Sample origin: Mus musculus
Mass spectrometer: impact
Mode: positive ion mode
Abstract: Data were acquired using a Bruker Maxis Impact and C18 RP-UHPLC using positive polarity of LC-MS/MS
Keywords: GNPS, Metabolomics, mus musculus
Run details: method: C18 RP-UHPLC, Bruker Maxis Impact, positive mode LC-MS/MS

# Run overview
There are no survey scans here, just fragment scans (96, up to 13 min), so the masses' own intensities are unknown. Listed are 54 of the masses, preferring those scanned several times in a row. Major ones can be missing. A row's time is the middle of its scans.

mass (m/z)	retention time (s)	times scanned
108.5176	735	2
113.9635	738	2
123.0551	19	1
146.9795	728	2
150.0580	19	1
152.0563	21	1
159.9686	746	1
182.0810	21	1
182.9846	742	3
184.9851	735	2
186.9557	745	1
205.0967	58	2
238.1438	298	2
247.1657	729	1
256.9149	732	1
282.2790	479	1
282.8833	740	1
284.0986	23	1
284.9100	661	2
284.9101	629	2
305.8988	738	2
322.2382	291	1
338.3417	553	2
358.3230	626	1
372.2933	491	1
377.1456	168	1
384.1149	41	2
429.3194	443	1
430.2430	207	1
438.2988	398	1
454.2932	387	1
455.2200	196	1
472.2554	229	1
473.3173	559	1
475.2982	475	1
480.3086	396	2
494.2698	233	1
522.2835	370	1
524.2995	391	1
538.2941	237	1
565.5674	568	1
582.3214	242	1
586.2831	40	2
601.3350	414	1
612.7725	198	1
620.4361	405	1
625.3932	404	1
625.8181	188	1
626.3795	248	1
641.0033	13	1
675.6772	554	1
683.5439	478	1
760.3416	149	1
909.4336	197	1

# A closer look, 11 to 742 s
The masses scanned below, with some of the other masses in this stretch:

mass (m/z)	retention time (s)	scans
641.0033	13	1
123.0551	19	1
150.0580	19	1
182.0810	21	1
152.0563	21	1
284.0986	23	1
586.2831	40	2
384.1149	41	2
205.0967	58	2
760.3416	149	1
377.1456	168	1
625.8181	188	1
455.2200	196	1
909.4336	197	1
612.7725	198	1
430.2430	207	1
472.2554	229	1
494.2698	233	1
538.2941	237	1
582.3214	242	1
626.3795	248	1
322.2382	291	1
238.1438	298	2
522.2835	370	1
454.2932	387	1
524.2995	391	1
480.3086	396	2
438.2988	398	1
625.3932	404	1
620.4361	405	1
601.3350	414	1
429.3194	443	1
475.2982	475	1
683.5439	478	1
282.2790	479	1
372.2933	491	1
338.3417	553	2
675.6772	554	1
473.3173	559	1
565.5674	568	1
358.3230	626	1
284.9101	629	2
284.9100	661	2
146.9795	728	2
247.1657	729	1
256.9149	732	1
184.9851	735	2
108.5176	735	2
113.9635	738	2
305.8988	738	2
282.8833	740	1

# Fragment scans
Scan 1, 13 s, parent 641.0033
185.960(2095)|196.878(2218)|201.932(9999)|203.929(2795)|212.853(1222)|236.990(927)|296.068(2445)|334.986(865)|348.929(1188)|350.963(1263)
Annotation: Likely inorganic or metal-containing ion.

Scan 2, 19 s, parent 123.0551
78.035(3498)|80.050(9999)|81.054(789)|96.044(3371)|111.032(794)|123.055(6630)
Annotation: Neutral losses: HCN to 96.044, HNCO to 80.050, CH3NO to 78.035. Likely Nicotinamide, NC(=O)c1cccnc1 (C6H6N2O, [M+H]+). Likely class: Pyridines and derivatives. This scan alone may not settle the call.
Candidates for C6H6N2O [M+H]+, with the chance of each:
0.85 Nicotinamide, NC(=O)c1cccnc1
0.15 not listed

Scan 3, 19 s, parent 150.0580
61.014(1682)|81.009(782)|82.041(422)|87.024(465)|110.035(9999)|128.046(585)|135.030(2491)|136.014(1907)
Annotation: Best ion formula, uncertain: C5H12NO2S+. Much of the strong signal is not assigned to this ion.

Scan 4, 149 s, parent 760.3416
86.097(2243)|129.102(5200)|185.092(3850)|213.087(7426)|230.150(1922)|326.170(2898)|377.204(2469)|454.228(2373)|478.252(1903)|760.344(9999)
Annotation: By mass alone: 129.102 C6H13N2O+. Formula: undetermined. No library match.

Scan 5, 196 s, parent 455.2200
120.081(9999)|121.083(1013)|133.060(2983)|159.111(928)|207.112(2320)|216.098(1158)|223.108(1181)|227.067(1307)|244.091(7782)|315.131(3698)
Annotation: By mass alone: 120.081 C8H10N+. Formula: undetermined. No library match.

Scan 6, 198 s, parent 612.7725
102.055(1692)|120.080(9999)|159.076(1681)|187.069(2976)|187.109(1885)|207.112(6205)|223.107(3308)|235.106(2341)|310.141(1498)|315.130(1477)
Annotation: By mass alone: 159.076 C6H11N2O3+, 120.080 C8H10N+, 102.055 C4H8NO2+. Formula: undetermined. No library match.

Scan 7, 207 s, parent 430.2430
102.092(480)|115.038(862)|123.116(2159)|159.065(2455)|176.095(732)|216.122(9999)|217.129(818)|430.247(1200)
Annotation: Assigned product ions: 216.122 C10H18NO4+, 159.065 C7H11O4+, 123.116 C9H15+, 115.038 C5H7O3+, 102.092 C5H12NO+. Likely COC(=O)CCC(=O)OCCN1C(C)(C)CC(OC(=O)CCC(=O)OC)CC1(C)C (C21H35NO8, [M+H]+). Likely class: Carboxylic acids and derivatives.
Candidates for C21H35NO8 [M+H]+, with the chance of each:
0.78 COC(=O)CCC(=O)OCCN1C(C)(C)CC(OC(=O)CCC(=O)OC)CC1(C)C
0.22 not listed

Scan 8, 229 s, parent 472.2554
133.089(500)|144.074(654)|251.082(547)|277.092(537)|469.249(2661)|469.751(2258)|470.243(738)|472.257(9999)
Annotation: Best ion formula, uncertain: C24H34N5O5+. Another ion of the same compound would help confirm this.

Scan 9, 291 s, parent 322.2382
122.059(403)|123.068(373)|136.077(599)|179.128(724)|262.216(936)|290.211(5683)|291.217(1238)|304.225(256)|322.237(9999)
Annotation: Neutral losses: CH4O to 290.211, C2H4O2 to 262.216. Fragment formulas: 290.211 C18H28NO2+, 262.216 C17H28NO+, 122.059 C7H8NO+. Tentatively methyl 12-(5-hydroxy-6-methyl-2-pyridinyl)dodecanoate, COC(=O)CCCCCCCCCCCc1ccc(O)c(C)n1 or a related isomer (C19H31NO3, [M+H]+).
Candidates for C19H31NO3 [M+H]+, with the chance of each:
0.27 methyl 12-(5-hydroxy-6-methyl-2-pyridinyl)dodecanoate, COC(=O)CCCCCCCCCCCc1ccc(O)c(C)n1
0.73 not listed

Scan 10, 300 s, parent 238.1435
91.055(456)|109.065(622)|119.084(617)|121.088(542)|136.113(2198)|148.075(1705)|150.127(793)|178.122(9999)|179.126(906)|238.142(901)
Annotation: Neutral losses: C2H4O2 to 178.122. C13H20NO3+; most likely C13H19NO3 as [M+H]+. No structure assigned. This scan alone may not settle the call.

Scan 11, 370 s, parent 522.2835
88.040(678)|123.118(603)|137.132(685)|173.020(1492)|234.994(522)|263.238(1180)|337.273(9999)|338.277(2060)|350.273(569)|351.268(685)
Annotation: Probably LPS 18:2, C24H44NO9P, as [M+H]+.

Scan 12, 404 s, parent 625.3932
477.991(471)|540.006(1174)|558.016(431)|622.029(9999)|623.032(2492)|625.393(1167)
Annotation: Best ion formula, uncertain: C34H57O10+. This spectrum alone may not be enough to confirm it. Much of the strong signal is not assigned to this ion.

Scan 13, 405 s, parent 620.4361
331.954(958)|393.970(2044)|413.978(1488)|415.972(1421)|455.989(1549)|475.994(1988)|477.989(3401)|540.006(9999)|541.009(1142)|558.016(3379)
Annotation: Best ion formula, uncertain: C32H62NO10+. This spectrum alone may not be enough to confirm it. Much of the strong signal is not assigned to this ion.

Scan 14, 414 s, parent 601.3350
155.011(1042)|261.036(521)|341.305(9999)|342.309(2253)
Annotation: Probably LPI 18:0, C27H53O12P, as [M+H]+.

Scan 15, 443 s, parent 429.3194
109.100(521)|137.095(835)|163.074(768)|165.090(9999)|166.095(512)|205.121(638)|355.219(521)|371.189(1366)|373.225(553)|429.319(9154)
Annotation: Best ion formula, uncertain: C24H45O6+. This scan alone may not settle the call.

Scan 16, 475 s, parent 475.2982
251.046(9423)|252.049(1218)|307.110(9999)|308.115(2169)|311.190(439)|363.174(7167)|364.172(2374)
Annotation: C28H44O4P+; most likely C28H43O4P as [M+H]+. No structure assigned. Likely class: Organic phosphoric acids and derivatives.

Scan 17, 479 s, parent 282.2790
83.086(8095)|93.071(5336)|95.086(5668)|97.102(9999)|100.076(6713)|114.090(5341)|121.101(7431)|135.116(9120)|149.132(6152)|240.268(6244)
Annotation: Neutral losses: C2H2O to 240.268. By mass alone: 100.076 C5H10NO+, 83.086 C6H11+. Formula: undetermined. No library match.

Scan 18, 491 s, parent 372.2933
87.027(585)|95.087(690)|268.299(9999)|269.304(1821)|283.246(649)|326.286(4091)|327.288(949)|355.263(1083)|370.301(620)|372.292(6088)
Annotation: C21H42NO2S+; most likely C21H41NO2S as [M+H]+. No structure assigned. Likely class: Carboxylic acids and derivatives. This scan alone may not settle the call.
Candidates for C21H41NO2S [M+H]+, with the chance of each:
0.12 CCCCCCCCCCCCCCCCCC1NC(C(=O)O)CS1 (in silico)
0.04 CCCCCCCCCCCCCC=CCCCNC(CS)C(=O)O (in silico)
0.84 not listed

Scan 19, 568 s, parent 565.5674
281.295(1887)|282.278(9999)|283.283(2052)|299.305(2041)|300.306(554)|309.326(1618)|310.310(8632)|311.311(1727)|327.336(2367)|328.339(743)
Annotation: [M+H]+ of C36H72N2O2; probably N-[2-(hexadecanoylamino)ethyl]octadecanamide, CCCCCCCCCCCCCCCCCC(=O)NCCNC(=O)CCCCCCCCCCCCCCC or a near isomer. Likely class: Fatty Acyls.

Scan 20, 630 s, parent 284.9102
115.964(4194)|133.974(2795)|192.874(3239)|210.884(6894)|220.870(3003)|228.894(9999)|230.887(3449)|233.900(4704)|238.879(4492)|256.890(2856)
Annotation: Likely inorganic or metal-containing ion.

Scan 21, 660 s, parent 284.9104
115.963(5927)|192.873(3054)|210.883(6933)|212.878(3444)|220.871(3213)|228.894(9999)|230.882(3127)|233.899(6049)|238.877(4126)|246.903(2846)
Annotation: Likely inorganic or metal-containing ion.

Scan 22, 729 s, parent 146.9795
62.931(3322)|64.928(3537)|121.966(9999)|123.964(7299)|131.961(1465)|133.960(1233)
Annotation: Likely inorganic or metal-containing ion.

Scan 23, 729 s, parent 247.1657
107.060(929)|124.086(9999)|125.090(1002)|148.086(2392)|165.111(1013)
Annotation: Best ion formula, uncertain: C12H19N6+.

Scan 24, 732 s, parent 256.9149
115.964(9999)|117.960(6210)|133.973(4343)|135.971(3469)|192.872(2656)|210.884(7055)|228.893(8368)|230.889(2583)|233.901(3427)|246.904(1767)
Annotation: Likely inorganic or metal-containing ion.

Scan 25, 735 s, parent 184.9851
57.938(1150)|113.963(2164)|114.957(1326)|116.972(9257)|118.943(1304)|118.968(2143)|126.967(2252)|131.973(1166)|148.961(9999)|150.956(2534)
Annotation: Likely inorganic or metal-containing ion.

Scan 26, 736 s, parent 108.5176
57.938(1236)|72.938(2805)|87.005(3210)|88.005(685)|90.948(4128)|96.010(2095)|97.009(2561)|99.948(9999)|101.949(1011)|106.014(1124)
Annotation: Likely inorganic or metal-containing ion. This scan alone may not settle the call.

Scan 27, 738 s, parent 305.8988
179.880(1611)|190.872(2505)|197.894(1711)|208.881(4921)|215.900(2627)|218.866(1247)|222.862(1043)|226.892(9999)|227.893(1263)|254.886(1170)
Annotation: Likely inorganic or metal-containing ion.

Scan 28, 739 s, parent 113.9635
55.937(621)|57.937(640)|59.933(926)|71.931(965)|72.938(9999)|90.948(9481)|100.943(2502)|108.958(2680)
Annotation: Likely iron adduct ion: FeC2H4NO+.

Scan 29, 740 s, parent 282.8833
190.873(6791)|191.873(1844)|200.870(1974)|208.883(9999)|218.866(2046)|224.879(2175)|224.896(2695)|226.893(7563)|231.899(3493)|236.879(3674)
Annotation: Likely inorganic or metal-containing ion.

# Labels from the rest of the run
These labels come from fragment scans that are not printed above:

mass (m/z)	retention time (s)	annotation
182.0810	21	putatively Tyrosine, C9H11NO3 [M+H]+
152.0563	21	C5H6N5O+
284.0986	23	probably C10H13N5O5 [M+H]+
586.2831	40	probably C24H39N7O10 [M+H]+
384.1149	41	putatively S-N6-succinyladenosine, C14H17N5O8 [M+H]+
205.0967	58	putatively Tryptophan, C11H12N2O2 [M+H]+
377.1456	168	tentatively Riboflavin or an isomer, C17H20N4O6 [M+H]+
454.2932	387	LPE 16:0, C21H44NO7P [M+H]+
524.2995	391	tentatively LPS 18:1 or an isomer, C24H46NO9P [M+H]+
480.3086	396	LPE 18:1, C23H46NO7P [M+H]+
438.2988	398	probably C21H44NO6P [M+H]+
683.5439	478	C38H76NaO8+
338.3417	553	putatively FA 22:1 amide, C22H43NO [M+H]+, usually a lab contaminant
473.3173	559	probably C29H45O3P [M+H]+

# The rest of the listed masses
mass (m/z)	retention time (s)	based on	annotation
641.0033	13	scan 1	probably an inorganic or metal-containing ion
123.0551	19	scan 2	likely Nicotinamide, C6H6N2O [M+H]+
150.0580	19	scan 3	tentatively C5H12NO2S+ (the spectrum may be mixed)
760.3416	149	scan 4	unknown
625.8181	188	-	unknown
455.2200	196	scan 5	unknown
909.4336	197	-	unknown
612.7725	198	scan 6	unknown
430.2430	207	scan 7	likely COC(=O)CCC(=O)OCCN1C(C)(C)CC(OC(=O)CCC(=O)OC)CC1(C)C, C21H35NO8 [M+H]+, usually a lab contaminant
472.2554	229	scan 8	tentatively C24H34N5O5+
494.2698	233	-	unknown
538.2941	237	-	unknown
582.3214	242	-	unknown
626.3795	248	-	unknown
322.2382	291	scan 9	tentatively methyl 12-(5-hydroxy-6-methyl-2-pyridinyl)dodecanoate or an isomer, C19H31NO3 [M+H]+
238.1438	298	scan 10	probably C13H19NO3 [M+H]+
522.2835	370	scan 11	likely LPS 18:2, C24H44NO9P [M+H]+
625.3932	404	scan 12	tentatively C34H57O10+ (the spectrum may be mixed)
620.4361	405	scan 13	tentatively C32H62NO10+ (the spectrum may be mixed)
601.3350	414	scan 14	likely LPI 18:0, C27H53O12P [M+H]+
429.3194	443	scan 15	tentatively C24H45O6+
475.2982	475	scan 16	probably C28H43O4P [M+H]+
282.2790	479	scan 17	unknown
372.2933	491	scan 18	probably C21H41NO2S [M+H]+
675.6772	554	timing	probably [2M+H]+ of the molecule that gives 338.3417 (putatively FA 22:1 amide), usually a lab contaminant
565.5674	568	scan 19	likely N-[2-(hexadecanoylamino)ethyl]octadecanamide or an isomer, C36H72N2O2 [M+H]+, usually a lab contaminant
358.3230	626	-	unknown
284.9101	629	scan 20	probably an inorganic or metal-containing ion
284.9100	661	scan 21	probably an inorganic or metal-containing ion
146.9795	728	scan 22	probably an inorganic or metal-containing ion
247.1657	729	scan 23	tentatively C12H19N6+
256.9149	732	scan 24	probably an inorganic or metal-containing ion
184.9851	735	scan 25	probably an inorganic or metal-containing ion
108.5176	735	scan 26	probably an inorganic or metal-containing ion
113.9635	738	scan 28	probably an iron adduct ion
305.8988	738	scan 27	probably an inorganic or metal-containing ion
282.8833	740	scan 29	probably an inorganic or metal-containing ion

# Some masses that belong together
- At 553 s, 2 masses probably come from one molecule, putatively FA 22:1 amide (C22H43NO), usually a lab contaminant: 338.3417 [M+H]+ and 675.6772 [2M+H]+.